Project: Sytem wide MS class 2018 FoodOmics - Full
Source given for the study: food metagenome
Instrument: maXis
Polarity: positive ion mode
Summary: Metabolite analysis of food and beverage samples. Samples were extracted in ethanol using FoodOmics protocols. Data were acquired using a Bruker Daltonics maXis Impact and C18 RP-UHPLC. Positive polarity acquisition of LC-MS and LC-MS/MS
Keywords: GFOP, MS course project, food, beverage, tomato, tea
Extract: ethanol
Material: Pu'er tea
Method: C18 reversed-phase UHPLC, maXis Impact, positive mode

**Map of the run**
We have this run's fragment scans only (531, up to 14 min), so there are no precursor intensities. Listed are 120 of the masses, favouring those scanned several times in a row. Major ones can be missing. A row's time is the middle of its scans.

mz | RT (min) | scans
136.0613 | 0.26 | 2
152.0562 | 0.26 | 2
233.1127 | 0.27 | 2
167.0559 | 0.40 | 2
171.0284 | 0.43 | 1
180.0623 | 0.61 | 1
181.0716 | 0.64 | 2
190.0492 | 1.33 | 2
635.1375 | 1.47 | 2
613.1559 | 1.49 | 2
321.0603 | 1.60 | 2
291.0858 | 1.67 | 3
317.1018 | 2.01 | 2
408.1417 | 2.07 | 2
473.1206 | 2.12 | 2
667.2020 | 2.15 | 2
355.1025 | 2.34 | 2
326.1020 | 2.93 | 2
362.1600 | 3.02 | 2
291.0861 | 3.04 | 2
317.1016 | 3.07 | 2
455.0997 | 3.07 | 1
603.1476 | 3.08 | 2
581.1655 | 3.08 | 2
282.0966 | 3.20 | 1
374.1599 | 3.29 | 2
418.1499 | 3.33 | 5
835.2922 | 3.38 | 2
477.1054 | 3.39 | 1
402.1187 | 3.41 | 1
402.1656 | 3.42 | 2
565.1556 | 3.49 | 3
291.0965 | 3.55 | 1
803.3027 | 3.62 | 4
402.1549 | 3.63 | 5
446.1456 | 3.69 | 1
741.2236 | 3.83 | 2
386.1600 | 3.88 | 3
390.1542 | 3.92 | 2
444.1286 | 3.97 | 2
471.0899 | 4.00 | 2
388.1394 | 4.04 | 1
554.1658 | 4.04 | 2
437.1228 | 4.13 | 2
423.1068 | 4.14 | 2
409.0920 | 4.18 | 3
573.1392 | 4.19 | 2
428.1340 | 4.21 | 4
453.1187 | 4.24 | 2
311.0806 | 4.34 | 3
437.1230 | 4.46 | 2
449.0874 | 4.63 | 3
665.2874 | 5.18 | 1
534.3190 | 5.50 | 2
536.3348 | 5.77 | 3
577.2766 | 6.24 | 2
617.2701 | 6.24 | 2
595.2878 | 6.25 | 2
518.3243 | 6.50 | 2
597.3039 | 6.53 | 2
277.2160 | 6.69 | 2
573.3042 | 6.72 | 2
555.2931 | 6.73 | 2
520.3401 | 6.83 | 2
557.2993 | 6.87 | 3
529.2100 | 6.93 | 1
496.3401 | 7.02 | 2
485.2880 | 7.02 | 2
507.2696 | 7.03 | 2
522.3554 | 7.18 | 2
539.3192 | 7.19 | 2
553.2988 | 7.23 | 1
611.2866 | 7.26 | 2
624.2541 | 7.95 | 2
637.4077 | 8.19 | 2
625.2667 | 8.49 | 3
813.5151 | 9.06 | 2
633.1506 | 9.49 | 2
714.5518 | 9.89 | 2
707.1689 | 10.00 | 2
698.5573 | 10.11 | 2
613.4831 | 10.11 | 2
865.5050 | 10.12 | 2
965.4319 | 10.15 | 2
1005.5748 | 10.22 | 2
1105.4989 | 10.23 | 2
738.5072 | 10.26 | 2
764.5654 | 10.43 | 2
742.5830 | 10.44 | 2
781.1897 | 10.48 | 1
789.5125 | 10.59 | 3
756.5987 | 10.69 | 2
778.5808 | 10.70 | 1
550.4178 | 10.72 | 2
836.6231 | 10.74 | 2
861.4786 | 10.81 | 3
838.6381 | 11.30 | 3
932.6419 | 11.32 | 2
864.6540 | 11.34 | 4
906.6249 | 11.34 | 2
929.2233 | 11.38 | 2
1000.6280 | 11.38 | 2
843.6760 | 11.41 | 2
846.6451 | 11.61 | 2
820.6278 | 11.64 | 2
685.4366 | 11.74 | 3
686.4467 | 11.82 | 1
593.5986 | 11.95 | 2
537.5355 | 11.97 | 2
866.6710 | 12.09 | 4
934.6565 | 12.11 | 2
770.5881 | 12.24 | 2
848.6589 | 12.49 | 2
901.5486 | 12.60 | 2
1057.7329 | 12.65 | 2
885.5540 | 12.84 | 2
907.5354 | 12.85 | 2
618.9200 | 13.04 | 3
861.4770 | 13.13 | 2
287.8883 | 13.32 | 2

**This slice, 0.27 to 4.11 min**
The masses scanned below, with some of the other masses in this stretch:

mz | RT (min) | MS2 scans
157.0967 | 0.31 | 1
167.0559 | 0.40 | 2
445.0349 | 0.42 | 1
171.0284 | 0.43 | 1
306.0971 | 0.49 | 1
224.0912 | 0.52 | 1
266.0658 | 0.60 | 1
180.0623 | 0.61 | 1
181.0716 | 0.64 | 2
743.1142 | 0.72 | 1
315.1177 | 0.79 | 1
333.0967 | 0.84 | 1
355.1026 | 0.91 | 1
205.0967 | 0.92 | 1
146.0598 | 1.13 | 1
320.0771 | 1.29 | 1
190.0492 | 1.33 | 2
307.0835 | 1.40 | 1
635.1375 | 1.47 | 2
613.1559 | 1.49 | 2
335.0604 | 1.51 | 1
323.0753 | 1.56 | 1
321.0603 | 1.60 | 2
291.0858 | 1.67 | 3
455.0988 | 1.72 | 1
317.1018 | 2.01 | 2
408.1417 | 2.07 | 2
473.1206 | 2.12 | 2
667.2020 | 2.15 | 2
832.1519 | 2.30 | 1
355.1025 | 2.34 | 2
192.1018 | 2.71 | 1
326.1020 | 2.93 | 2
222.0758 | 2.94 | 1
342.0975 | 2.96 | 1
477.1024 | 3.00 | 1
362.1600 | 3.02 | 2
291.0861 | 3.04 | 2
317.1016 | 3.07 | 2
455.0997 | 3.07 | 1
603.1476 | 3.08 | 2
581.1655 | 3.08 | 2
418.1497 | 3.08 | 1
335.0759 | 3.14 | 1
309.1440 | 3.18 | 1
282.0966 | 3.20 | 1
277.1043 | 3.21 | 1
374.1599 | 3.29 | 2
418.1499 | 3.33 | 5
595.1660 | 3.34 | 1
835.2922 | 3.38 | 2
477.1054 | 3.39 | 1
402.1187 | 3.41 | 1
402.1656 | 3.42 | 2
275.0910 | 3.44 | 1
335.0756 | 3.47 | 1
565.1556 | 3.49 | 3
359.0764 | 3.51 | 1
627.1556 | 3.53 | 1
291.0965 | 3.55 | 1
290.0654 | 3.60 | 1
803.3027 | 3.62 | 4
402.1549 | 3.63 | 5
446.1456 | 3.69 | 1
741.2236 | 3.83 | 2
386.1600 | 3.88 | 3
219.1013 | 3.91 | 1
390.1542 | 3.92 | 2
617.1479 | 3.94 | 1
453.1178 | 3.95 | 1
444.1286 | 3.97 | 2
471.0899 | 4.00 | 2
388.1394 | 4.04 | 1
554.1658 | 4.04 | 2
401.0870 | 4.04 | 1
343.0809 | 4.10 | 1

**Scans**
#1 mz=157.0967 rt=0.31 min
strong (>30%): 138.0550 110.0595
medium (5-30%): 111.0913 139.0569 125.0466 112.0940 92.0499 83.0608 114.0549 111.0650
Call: Ion C7H13N2O2+, likely [M+H]+ of C7H12N2O2; structure open. Some main peaks are unassigned, so the spectrum may be mixed.

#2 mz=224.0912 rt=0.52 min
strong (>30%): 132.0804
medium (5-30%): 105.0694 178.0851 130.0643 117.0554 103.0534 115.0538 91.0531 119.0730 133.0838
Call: Tentatively 2-(carboxymethylamino)-3-phenylpropanoic acid, O=C(O)CNC(Cc1ccccc1)C(=O)O (C11H13NO4, [M+H]+). Class: Carboxylic acids and derivatives.
Fragment ions:
91.0531 = C7H7+ loss of C4H7NO4
103.0534 = C8H7+ loss of C3H7NO4
105.0694 = C8H9+ loss of C3H5NO4
115.0538 = C9H7+ loss of C2H7NO4
117.0554 = C5H9O3+ loss of C6H5NO
130.0643 = C9H8N+ loss of C2H6O4
132.0804 = C9H10N+ loss of C2H4O4
178.0851 = C10H12NO2+ loss of CH2O2
Structure candidates for C11H13NO4 [M+H]+, most likely first:
61% 2-(carboxymethylamino)-3-phenylpropanoic acid, O=C(O)CNC(Cc1ccccc1)C(=O)O
39% not listed

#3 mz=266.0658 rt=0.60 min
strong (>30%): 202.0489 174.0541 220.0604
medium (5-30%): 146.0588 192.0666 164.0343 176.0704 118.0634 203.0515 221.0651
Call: Ion C12H12NO6+, likely [M+H]+ of C12H11NO6; structure open.
Fragment ions:
146.0588 = C9H8NO+ loss of C3H4O5
164.0343 = C8H6NO3+ loss of C4H6O3
174.0541 = C10H8NO2+ loss of C2H4O4
176.0704 = C10H10NO2+ loss of C2H2O4
202.0489 = C11H8NO3+ loss of CH2O2 + H2O
220.0604 = C11H10NO4+ loss of CH2O2

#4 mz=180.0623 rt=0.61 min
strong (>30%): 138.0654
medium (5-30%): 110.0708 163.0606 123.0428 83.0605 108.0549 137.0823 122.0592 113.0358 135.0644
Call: By mass alone: 108.0549 C5H6N3+.

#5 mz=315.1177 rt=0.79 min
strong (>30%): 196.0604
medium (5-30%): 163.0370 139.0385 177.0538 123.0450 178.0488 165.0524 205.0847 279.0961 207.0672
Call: Mass differences fit 2 H2O to 279.0961.

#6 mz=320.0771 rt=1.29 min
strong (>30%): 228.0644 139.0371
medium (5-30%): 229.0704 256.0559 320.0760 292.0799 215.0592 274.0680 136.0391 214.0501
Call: Ion formula probably C15H14NO7+.
Fragment ions:
136.0391 = C7H6NO2+ loss of C8H8O5
214.0501 = C12H8NO3+ loss of C3H6O4
228.0644 = C13H10NO3+ loss of C2H4O4
256.0559 = C11H12O7+•
292.0799 = C14H14NO6+ loss of CO
320.0760 = C15H14NO7+ (precursor)

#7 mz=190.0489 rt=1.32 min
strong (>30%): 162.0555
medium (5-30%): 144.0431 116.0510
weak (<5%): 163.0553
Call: [M+H]+ of C10H7NO3, probably Kynurenic acid, O=C(O)c1cc(=O)c2ccccc2[nH]1. Class: Quinolines and derivatives.
Fragment ions:
144.0431 = C9H6NO+ loss of CH2O2
162.0555 = C9H8NO2+ loss of CO
Structure candidates for C10H7NO3 [M+H]+, most likely first:
80% Kynurenic acid, O=C(O)c1cc(=O)c2ccccc2[nH]1
5% 8-hydroxy-2-quinolinecarboxylic acid, O=C(O)c1ccc2cccc(O)c2n1
15% not listed

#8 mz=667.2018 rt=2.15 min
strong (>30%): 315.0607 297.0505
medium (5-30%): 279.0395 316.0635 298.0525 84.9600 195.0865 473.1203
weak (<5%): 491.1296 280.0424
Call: Formula candidates: C32H37ClN2NaO10+ 0.08.

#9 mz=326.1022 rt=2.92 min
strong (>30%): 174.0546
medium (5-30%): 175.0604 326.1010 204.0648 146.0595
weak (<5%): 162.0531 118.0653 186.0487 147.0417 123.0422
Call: Ion C18H16NO5+, likely [M+H]+ of C18H15NO5; structure open.
Fragment ions:
146.0595 = C9H8NO+ loss of C9H8O4
174.0546 = C10H8NO2+ loss of C8H8O3
204.0648 = C11H10NO3+ loss of C7H6O2
326.1010 = C18H16NO5+ (precursor)

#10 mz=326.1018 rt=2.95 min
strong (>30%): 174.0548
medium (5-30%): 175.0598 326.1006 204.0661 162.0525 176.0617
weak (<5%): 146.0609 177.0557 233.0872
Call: Ion C18H16NO5+, likely [M+H]+ of C18H15NO5; structure open.
Fragment ions:
174.0548 = C10H8NO2+ loss of C8H8O3
204.0661 = C11H10NO3+ loss of C7H6O2
326.1006 = C18H16NO5+ (precursor)

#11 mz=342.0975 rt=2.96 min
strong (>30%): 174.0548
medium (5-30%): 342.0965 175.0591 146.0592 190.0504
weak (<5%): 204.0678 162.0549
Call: Formula candidates: C18H16NO6+ 0.86; C13H21NNaO6S+ 0.08. Top candidate: [M+H]+ of C18H15NO6. Assuming C18H16NO6+: fragments: 190.0504 C10H8NO3+, 174.0548 C10H8NO2+, 146.0592 C9H8NO+.

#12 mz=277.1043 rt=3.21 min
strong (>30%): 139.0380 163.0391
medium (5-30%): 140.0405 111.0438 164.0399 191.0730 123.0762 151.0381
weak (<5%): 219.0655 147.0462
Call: No confident match or formula.

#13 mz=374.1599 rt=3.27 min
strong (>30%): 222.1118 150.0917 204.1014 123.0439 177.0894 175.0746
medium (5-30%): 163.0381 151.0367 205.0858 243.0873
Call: Ion C20H24NO6+, likely [M+H]+ of C20H23NO6; structure open. Class: Flavonoids.
Fragment ions:
123.0439 = C7H7O2+
150.0917 = C9H12NO+
163.0381 = C9H7O3+
175.0746 = C11H11O2+ loss of C9H13NO4
177.0894 = C11H13O2+ loss of C9H11NO4
204.1014 = C12H14NO2+ loss of C8H10O4
205.0858 = C12H13O3+ loss of C8H11NO3
222.1118 = C12H16NO3+ loss of C8H8O3
243.0873 = C11H15O6+ loss of C9H9N
Structure candidates for C20H23NO6 [M+H]+, most likely first:
8% Oc1ccc(C2Oc3cc(O)c(C4CCCCN4)c(O)c3CC2O)cc1O (in silico)
4% Oc1ccc(C2Oc3c(c(O)cc(O)c3C3CCCCN3)CC2O)cc1O (in silico)
88% not listed

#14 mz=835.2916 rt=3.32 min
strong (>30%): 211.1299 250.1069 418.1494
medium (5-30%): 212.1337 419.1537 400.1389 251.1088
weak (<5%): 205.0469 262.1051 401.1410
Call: Ion formula probably C42H47N2O16+. This ion alone may not settle the call.

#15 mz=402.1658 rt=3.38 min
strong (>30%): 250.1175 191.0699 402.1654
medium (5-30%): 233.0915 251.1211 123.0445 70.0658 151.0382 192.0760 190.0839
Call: Ion C20H24N3O6+, likely [M+H]+ of C20H23N3O6; structure open.
Fragment ions:
70.0658 = C4H8N+
123.0445 = C7H7O2+
151.0382 = C8H7O3+
191.0699 = C11H11O3+
233.0915 = C12H13N2O3+ loss of C8H11NO3
250.1175 = C12H16N3O3+ loss of C8H8O3
402.1654 = C20H24N3O6+ (precursor)

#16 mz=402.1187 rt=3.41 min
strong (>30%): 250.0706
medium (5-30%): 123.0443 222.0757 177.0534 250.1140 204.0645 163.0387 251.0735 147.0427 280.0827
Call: Ion C20H20NO8+, likely [M+H]+ of C20H19NO8; structure open.
Fragment ions:
123.0443 = C7H7O2+
147.0427 = C9H7O2+
163.0387 = C9H7O3+
177.0534 = C10H9O3+
204.0645 = C11H10NO3+ loss of C9H10O5
222.0757 = C11H12NO4+ loss of C9H8O4
250.0706 = C12H12NO5+ loss of C8H8O3
280.0827 = C13H14NO6+ loss of C7H6O2
Structure candidates for C20H19NO8 [M+H]+, most likely first:
14% O=C(O)C1CCC(=O)N1c1cc(O)cc2c1CC(O)C(c1ccc(O)c(O)c1)O2 (in silico)
3% O=C(O)C1=CCC(c2c(O)cc(O)c3c2OC(c2ccc(O)c(O)c2)C(O)C3)N1 (in silico)
83% not listed

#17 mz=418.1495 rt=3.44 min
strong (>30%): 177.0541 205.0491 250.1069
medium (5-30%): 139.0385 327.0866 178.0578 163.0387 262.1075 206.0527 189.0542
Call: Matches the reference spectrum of N-ethyl-2-pyrrolidinone substituted flavan-3-ols (three hydroxy groups on B-ring). Formula C21H23NO8, ion [M+H]+, structure O=C1CCC(c2c(O)cc(O)c3c2OC(c2cc(O)c(O)c(O)c2)C(O)C3)N1CC. A positional isomer or stereoisomer could give the same spectrum. (Phenylpropanoids and polyketides / Flavonoids).
Fragment ions:
139.0385 = C7H7O3+
163.0387 = C9H7O3+
177.0541 = C10H9O3+
189.0542 = C11H9O3+
205.0491 = C11H9O4+
250.1069 = C13H16NO4+ loss of C8H8O4

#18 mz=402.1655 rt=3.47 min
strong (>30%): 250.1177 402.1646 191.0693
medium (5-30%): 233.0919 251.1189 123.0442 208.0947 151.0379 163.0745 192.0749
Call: Ion C20H24N3O6+, likely [M+H]+ of C20H23N3O6; structure open.
Fragment ions:
123.0442 = C7H7O2+
151.0379 = C8H7O3+
163.0745 = C10H11O2+
191.0693 = C11H11O3+
208.0947 = C11H14NO3+ loss of C9H10N2O3
233.0919 = C12H13N2O3+ loss of C8H11NO3
250.1177 = C12H16N3O3+ loss of C8H8O3
402.1646 = C20H24N3O6+ (precursor)

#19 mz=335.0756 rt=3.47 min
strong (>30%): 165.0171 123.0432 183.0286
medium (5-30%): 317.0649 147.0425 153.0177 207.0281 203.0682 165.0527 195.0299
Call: Ion C16H15O8+, likely [M+H]+ of C16H14O8; structure open. Class: Flavonoids.
Fragment ions:
123.0432 = C7H7O2+
147.0425 = C9H7O2+ loss of C7H8O6
153.0177 = C7H5O4+ loss of C9H10O4
165.0171 = C8H5O4+ loss of C8H10O4
183.0286 = C8H7O5+ loss of C8H8O3
203.0682 = C12H11O3+ loss of C4H4O5
207.0281 = C10H7O5+ loss of C6H8O3
317.0649 = C16H13O7+ loss of H2O
Structure candidates for C16H14O8 [M+H]+, most likely first:
8% O=C(O)c1c(O)cc(O)c2c1OC(c1ccc(O)c(O)c1)C(O)C2 (in silico)
3% O=C(O)c1c(O)cc2c(c1O)CC(O)C(c1ccc(O)c(O)c1)O2 (in silico)
89% not listed

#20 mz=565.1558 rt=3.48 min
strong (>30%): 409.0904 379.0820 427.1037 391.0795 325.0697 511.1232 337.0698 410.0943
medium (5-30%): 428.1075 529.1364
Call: Composition C26H29O14+; not identified further. Class: Flavonoids.
Fragment ions:
325.0697 = C18H13O6+
337.0698 = C19H13O6+
427.1037 = C22H19O9+ loss of C4H10O5
511.1232 = C26H23O11+ loss of 3 H2O
529.1364 = C26H25O12+ loss of 2 H2O

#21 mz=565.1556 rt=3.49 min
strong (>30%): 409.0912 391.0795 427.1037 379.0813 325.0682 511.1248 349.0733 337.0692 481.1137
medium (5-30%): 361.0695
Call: Composition C26H29O14+; not identified further. Class: Flavonoids.
Fragment ions:
325.0682 = C18H13O6+
337.0692 = C19H13O6+
349.0733 = C13H17O11+
427.1037 = C22H19O9+ loss of C4H10O5
481.1137 = C25H21O10+
511.1248 = C26H23O11+ loss of 3 H2O

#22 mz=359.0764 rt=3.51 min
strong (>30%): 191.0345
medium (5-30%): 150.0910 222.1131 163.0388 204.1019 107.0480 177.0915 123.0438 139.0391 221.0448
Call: Composition C18H15O8+; not identified further.
Fragment ions:
107.0480 = C7H7O+
123.0438 = C7H7O2+
139.0391 = C7H7O3+
163.0388 = C9H7O3+ loss of C9H8O5
191.0345 = C10H7O4+ loss of C8H8O4
221.0448 = C11H9O5+ loss of C7H6O3

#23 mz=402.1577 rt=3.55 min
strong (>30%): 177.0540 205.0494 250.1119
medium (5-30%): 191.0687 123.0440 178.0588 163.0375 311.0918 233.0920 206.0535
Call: Composition C21H24NO7+; not identified further. Class: Flavonoids. A better scan would help confirm this.
Fragment ions:
123.0440 = C7H7O2+
163.0375 = C9H7O3+
177.0540 = C10H9O3+
191.0687 = C11H11O3+
205.0494 = C11H9O4+ loss of C10H15NO3
311.0918 = C18H15O5+ loss of C3H9NO2

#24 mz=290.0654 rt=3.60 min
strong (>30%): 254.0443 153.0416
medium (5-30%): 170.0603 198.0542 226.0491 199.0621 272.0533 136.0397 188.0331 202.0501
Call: Ion C14H12NO6+, likely [M+H]+ of C14H11NO6; structure open. Class: Benzene and substituted derivatives.
Fragment ions:
136.0397 = C7H6NO2+ loss of C7H6O4
153.0416 = C7H7NO3+•
170.0603 = C11H8NO+ loss of C3H4O5
188.0331 = C10H6NO3+ loss of C4H6O3
198.0542 = C12H8NO2+ loss of C2H4O4
199.0621 = C12H9NO2+•
202.0501 = C11H8NO3+ loss of C3H4O3
226.0491 = C13H8NO3+ loss of CH2O2 + H2O
254.0443 = C14H8NO4+ loss of 2 H2O
272.0533 = C14H10NO5+ loss of H2O
Structure candidates for C14H11NO6 [M+H]+, most likely first:
18% 5-(3-carboxy-4-hydroxyanilino)-2-hydroxybenzoic acid, O=C(O)c1cc(Nc2ccc(O)c(C(=O)O)c2)ccc1O
82% not listed

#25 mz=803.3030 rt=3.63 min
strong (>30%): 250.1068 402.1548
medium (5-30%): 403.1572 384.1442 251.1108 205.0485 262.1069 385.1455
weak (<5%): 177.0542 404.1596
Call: Composition C42H47N2O14+; not identified further. Class: Flavonoids.
Fragment ions:
177.0542 = C10H9O3+
205.0485 = C11H9O4+
250.1068 = C13H16NO4+
262.1069 = C14H16NO4+
384.1442 = C21H22NO6+
402.1548 = C21H24NO7+

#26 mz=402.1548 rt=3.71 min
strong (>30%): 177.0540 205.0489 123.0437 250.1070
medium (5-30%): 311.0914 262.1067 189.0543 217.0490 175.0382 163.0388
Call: Formula C21H23NO7, ion [M+H]+. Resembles Puerins I-IV (CCN1C(=O)CCC1c1c(O)cc(O)c2c1OC(c1ccc(O)c(O)c1)C(O)C2) but not peak for peak; possibly an isomer. (Phenylpropanoids and polyketides / Flavonoids).
Fragment ions:
123.0437 = C7H7O2+
163.0388 = C9H7O3+
175.0382 = C10H7O3+
177.0540 = C10H9O3+
189.0543 = C11H9O3+
205.0489 = C11H9O4+ loss of C10H15NO3
250.1070 = C13H16NO4+ loss of C8H8O3
262.1067 = C14H16NO4+ loss of C7H8O3
311.0914 = C18H15O5+ loss of C3H9NO2

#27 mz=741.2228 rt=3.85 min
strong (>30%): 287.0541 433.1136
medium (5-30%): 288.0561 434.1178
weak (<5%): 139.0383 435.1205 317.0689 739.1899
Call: Ion C33H41O19+, likely [M+H]+ of C33H40O19; structure open. Class: Flavonoids.
Fragment ions:
287.0541 = C15H11O6+
433.1136 = C21H21O10+
Structure candidates for C33H40O19 [M+H]+, most likely first:
13% CC1OC(Oc2cc(O)c3c(=O)c(OC4OC(C)C(O)C(O)C4OC4OC(CO)C(O)C(O)C4O)c(-c4ccc(O)cc4)oc3c2)C(O)C(O)C1O
13% CC1OC(Oc2cc(O)c3c(=O)c(OC4OC(C)C(OC5OC(CO)C(O)C(O)C5O)C(O)C4O)c(-c4ccc(O)cc4)oc3c2)C(O)C(O)C1O
8% Kaempferol-3-Glucoside-2''-Rhamnoside-7-Rhamnoside, CC1OC(Oc2cc(O)c3c(=O)c(OC4OC(CO)C(O)C(O)C4OC4OC(C)C(O)C(O)C4O)c(-c4ccc(O)cc4)oc3c2)C(O)C(O)C1O
8% CC1OC(Oc2c(-c3ccc(O)cc3)oc3cc(OC4OC(CO)C(O)C(O)C4OC4OC(C)C(O)C(O)C4O)cc(O)c3c2=O)C(O)C(O)C1O
58% not listed

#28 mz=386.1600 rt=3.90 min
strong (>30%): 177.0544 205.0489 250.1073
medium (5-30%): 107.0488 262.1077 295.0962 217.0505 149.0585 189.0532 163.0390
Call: Level 3: related to the [M+H]+ ion of Puerins I-IV, CCN1C(=O)CCC1c1c(O)cc(O)c2c1OC(c1ccc(O)c(O)c1)C(O)C2, with -O (-15.9949 Da). Ion C21H24NO6+, neutral C21H23NO6. Reads as one oxygen fewer (a deoxy form). The formula is firmer than the structure.
Fragment ions:
107.0488 = C7H7O+
163.0390 = C9H7O3+
177.0544 = C10H9O3+
189.0532 = C11H9O3+ loss of C10H15NO3
205.0489 = C11H9O4+ loss of C10H15NO2
250.1073 = C13H16NO4+ loss of C8H8O2
262.1077 = C14H16NO4+ loss of C7H8O2
295.0962 = C18H15O4+ loss of C3H9NO2

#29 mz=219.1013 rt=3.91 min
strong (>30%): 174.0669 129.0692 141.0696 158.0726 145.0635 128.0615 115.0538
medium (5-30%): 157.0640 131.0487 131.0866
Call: Composition C13H15O3+; not identified further.
Fragment ions:
115.0538 = C9H7+ loss of C4H8O3
128.0615 = C10H8+•
129.0692 = C10H9+ loss of C3H6O3
131.0487 = C9H7O+ loss of C4H8O2
141.0696 = C11H9+ loss of C2H6O3
145.0635 = C10H9O+ loss of C3H6O2
157.0640 = C11H9O+ loss of C2H6O2
158.0726 = C11H10O+•
174.0669 = C11H10O2+•

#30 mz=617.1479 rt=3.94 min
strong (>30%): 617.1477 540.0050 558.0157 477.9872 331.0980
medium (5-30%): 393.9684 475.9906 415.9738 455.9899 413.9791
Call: Composition C27H30NaO15+; not identified further. Some main peaks are unassigned, so the spectrum may be mixed.

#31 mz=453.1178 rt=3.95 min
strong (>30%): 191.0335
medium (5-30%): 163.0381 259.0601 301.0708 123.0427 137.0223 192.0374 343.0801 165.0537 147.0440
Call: Tentatively Cinchonain-Ib, O=C1CC(c2ccc(O)c(O)c2)c2c(cc(O)c3c2OC(c2ccc(O)c(O)c2)C(O)C3)O1 (C24H20O9, [M+H]+). Class: Flavonoids.
Fragment ions:
123.0427 = C7H7O2+
137.0223 = C7H5O3+
147.0440 = C9H7O2+
163.0381 = C9H7O3+
165.0537 = C9H9O3+
191.0335 = C10H7O4+
259.0601 = C14H11O5+ loss of C10H10O4
301.0708 = C16H13O6+ loss of C8H8O3
343.0801 = C18H15O7+ loss of C6H6O2
Structure candidates for C24H20O9 [M+H]+, most likely first:
65% Cinchonain-Ib, O=C1CC(c2ccc(O)c(O)c2)c2c(cc(O)c3c2OC(c2ccc(O)c(O)c2)C(O)C3)O1
5% cinchonain Id, O=C1CC(c2ccc(O)c(O)c2)c2c(O)cc3c(c2O1)CC(O)C(c1ccc(O)c(O)c1)O3
4% O=C1CC(c2ccc(O)c(O)c2)c2c(cc3c(c2O)CC(O)C(c2ccc(O)c(O)c2)O3)O1
26% not listed

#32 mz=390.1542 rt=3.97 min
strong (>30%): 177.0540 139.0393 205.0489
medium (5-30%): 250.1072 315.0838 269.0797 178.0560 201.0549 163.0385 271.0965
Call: Composition C20H24NO7+; not identified further.
Fragment ions:
139.0393 = C7H7O3+
163.0385 = C9H7O3+
177.0540 = C10H9O3+
201.0549 = C12H9O3+ loss of C8H15NO4
205.0489 = C11H9O4+ loss of C9H15NO3
250.1072 = C13H16NO4+ loss of C7H8O3
269.0797 = C16H13O4+ loss of C4H11NO3
271.0965 = C16H15O4+ loss of C4H9NO3
315.0838 = C17H15O6+ loss of C3H9NO

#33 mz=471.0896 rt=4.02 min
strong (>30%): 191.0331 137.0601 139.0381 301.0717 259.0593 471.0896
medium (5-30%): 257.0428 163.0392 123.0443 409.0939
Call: Ion C21H20NaO11+, likely [M+Na]+ of C21H20O11; structure open.
Fragment ions:
123.0443 = C7H7O2+
137.0601 = C8H9O2+
139.0381 = C7H7O3+
163.0392 = C9H7O3+
191.0331 = C10H7O4+
259.0593 = C14H11O5+
301.0717 = C16H13O6+ loss of C5H7NaO5
471.0896 = C21H20NaO11+ (precursor)

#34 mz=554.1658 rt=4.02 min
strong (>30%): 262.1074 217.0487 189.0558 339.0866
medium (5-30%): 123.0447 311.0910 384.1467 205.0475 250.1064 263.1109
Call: Tentatively Purines I-IV gallate, CCN1C(=O)CCC1c1c(O)cc(O)c2c1OC(c1ccc(O)c(O)c1)C(OC(=O)c1cc(O)c(O)c(O)c1)C2 (C28H27NO11, [M+H]+). Class: Flavonoids.
Fragment ions:
123.0447 = C7H7O2+
205.0475 = C11H9O4+
217.0487 = C12H9O4+
250.1064 = C13H16NO4+
262.1074 = C14H16NO4+
311.0910 = C18H15O5+
339.0866 = C19H15O6+
Structure candidates for C28H27NO11 [M+H]+, most likely first:
68% Purines I-IV gallate, CCN1C(=O)CCC1c1c(O)cc(O)c2c1OC(c1ccc(O)c(O)c1)C(OC(=O)c1cc(O)c(O)c(O)c1)C2
32% not listed

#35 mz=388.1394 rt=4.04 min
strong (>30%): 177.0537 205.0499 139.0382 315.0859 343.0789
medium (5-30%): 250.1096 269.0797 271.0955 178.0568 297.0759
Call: Composition C20H22NO7+; not identified further.
Fragment ions:
139.0382 = C7H7O3+
177.0537 = C10H9O3+
205.0499 = C11H9O4+ loss of C9H13NO3
269.0797 = C16H13O4+ loss of C4H9NO3
271.0955 = C16H15O4+ loss of C4H7NO3
297.0759 = C17H13O5+ loss of C3H9NO2
315.0859 = C17H15O6+ loss of C3H7NO
343.0789 = C18H15O7+ loss of C2H7N

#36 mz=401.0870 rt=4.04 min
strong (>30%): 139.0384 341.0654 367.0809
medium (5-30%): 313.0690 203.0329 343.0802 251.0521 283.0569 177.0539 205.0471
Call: Ion C20H17O9+, likely [M+H]+ of C20H16O9; structure open.
Fragment ions:
139.0384 = C7H7O3+
177.0539 = C10H9O3+
203.0329 = C11H7O4+ loss of C9H10O5
313.0690 = C17H13O6+ loss of C3H4O3
341.0654 = C18H13O7+ loss of C2H4O2
343.0802 = C18H15O7+ loss of C2H2O2
Structure candidates for C20H16O9 [M+H]+, most likely first:
47% Theaflagallin, O=c1cc(C2Oc3cc(O)cc(O)c3CC2O)cc2cc(O)c(O)c(O)c2c1O
19% O=c1ccc2c(C3Oc4cc(O)cc(O)c4CC3O)cc(O)c(O)c2c(O)c1O
34% not listed

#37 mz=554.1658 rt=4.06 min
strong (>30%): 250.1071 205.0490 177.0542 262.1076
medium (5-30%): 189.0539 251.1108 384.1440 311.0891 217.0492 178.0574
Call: [M+H]+ of C28H27NO11. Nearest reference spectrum Purines I-IV gallate, C1(c2ccc(O)c(O)c2)Oc2c(c(O)cc(O)c2C2CCC(=O)N2CC)CC1OC(=O)c1cc(O)c(O)c(O)c1; the fit is partial, so an isomer is as likely.
Fragment ions:
177.0542 = C10H9O3+
189.0539 = C11H9O3+
205.0490 = C11H9O4+
250.1071 = C13H16NO4+
262.1076 = C14H16NO4+
384.1440 = C21H22NO6+ loss of C7H6O5

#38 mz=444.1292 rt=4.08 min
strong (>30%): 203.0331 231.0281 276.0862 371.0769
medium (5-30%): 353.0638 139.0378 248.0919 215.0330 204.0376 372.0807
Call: Ion formula probably C22H22NO9+.
Fragment ions:
139.0378 = C7H7O3+
203.0331 = C11H7O4+
215.0330 = C12H7O4+
231.0281 = C12H7O5+
248.0919 = C13H14NO4+ loss of C9H8O5
276.0862 = C14H14NO5+ loss of C8H8O4
353.0638 = C19H13O7+ loss of C3H9NO2
371.0769 = C19H15O8+ loss of C3H7NO

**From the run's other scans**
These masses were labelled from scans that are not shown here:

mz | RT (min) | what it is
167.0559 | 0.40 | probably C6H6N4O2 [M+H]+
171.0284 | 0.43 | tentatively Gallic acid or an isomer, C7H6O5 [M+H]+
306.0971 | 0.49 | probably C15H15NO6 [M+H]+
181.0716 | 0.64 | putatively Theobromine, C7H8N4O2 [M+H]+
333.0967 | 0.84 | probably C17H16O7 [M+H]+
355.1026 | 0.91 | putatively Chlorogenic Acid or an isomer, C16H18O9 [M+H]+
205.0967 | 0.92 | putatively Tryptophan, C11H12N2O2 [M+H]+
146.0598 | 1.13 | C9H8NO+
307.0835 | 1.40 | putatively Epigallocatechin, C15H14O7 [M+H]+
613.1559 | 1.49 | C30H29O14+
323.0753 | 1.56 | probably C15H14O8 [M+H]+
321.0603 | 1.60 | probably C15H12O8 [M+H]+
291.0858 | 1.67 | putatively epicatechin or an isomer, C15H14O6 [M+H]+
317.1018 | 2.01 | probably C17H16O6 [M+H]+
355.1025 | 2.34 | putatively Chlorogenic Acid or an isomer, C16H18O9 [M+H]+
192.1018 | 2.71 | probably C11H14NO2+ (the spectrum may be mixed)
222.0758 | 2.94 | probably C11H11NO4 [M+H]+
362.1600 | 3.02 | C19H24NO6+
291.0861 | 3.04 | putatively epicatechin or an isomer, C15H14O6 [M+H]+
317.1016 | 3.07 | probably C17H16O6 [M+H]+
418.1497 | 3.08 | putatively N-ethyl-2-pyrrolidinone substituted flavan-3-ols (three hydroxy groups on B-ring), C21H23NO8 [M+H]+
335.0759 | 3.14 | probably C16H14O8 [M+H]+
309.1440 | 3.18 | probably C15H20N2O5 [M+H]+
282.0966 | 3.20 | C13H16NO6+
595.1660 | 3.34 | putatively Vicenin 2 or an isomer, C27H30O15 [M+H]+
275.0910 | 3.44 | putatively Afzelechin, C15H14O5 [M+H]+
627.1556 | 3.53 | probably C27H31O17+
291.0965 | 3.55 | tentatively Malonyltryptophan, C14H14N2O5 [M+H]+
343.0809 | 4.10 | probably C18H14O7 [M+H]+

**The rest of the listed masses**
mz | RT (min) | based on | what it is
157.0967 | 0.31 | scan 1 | probably C7H12N2O2 [M+H]+ (the spectrum may be mixed)
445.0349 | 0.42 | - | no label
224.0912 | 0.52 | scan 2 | tentatively 2-(carboxymethylamino)-3-phenylpropanoic acid, C11H13NO4 [M+H]+
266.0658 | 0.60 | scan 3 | probably C12H11NO6 [M+H]+
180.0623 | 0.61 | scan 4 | no label
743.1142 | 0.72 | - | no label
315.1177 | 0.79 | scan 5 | no label
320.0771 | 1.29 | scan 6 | tentatively C15H14NO7+
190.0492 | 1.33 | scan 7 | likely Kynurenic acid, C10H7NO3 [M+H]+
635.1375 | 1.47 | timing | probably [2M+Na]+ of the molecule that gives 307.0835 (putatively Epigallocatechin)
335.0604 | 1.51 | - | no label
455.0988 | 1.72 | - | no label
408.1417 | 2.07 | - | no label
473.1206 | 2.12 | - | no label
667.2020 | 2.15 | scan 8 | no label
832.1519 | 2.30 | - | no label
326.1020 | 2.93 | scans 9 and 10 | probably C18H15NO5 [M+H]+
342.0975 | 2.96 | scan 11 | no label
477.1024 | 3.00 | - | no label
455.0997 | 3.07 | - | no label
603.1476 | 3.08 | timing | probably [2M+Na]+ of the molecule that gives 291.0861 (putatively epicatechin or an isomer)
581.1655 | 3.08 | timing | probably [2M+H]+ of the molecule that gives 291.0861 (putatively epicatechin or an isomer)
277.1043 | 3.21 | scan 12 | no label
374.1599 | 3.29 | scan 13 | probably C20H23NO6 [M+H]+
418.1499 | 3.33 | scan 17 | putatively N-ethyl-2-pyrrolidinone substituted flavan-3-ols (three hydroxy groups on B-ring), C21H23NO8 [M+H]+
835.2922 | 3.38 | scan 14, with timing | probably [2M+H]+ of the molecule that gives 418.1499 (C21H23NO8)
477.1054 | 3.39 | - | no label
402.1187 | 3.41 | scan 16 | probably C20H19NO8 [M+H]+
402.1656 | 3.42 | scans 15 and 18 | probably C20H23N3O6 [M+H]+
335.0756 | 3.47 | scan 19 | probably C16H14O8 [M+H]+
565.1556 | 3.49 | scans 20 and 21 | C26H29O14+
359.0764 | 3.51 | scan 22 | C18H15O8+
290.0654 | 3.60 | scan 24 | probably C14H11NO6 [M+H]+
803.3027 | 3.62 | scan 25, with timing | probably [2M+H]+ of the molecule that gives 402.1549 (tentatively Puerins I-IV or an isomer)
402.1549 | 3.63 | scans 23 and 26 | tentatively Puerins I-IV or an isomer, C21H23NO7 [M+H]+
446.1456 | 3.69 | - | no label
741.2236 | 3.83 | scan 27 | probably C33H40O19 [M+H]+
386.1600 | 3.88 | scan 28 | probably C21H23NO6 [M+H]+
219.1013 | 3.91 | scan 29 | C13H15O3+
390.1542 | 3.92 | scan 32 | C20H24NO7+
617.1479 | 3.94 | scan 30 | probably C27H30NaO15+ (the spectrum may be mixed)
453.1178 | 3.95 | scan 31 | tentatively Cinchonain-Ib, C24H20O9 [M+H]+
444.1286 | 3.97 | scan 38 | tentatively C22H22NO9+
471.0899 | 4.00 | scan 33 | probably C21H20O11 [M+Na]+
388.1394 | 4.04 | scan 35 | C20H22NO7+
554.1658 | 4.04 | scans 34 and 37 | tentatively Purines I-IV gallate, C28H27NO11 [M+H]+
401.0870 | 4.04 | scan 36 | probably C20H16O9 [M+H]+

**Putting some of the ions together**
- At 1.40 min, 2 masses probably come from one molecule, putatively Epigallocatechin (C15H14O7): 307.0835 [M+H]+ and 635.1375 [2M+Na]+.
- At 3.04 min, 3 masses probably come from one molecule, putatively epicatechin or an isomer (C15H14O6): 291.0861 [M+H]+, 581.1655 [2M+H]+ and 603.1476 [2M+Na]+.
- At 3.33 min, 2 masses probably come from one molecule, putatively N-ethyl-2-pyrrolidinone substituted flavan-3-ols (three hydroxy groups on B-ring) (C21H23NO8): 418.1499 [M+H]+ and 835.2922 [2M+H]+.
- At 3.63 min, 2 masses probably come from one molecule, tentatively Puerins I-IV or an isomer (C21H23NO7): 402.1549 [M+H]+ and 803.3027 [2M+H]+.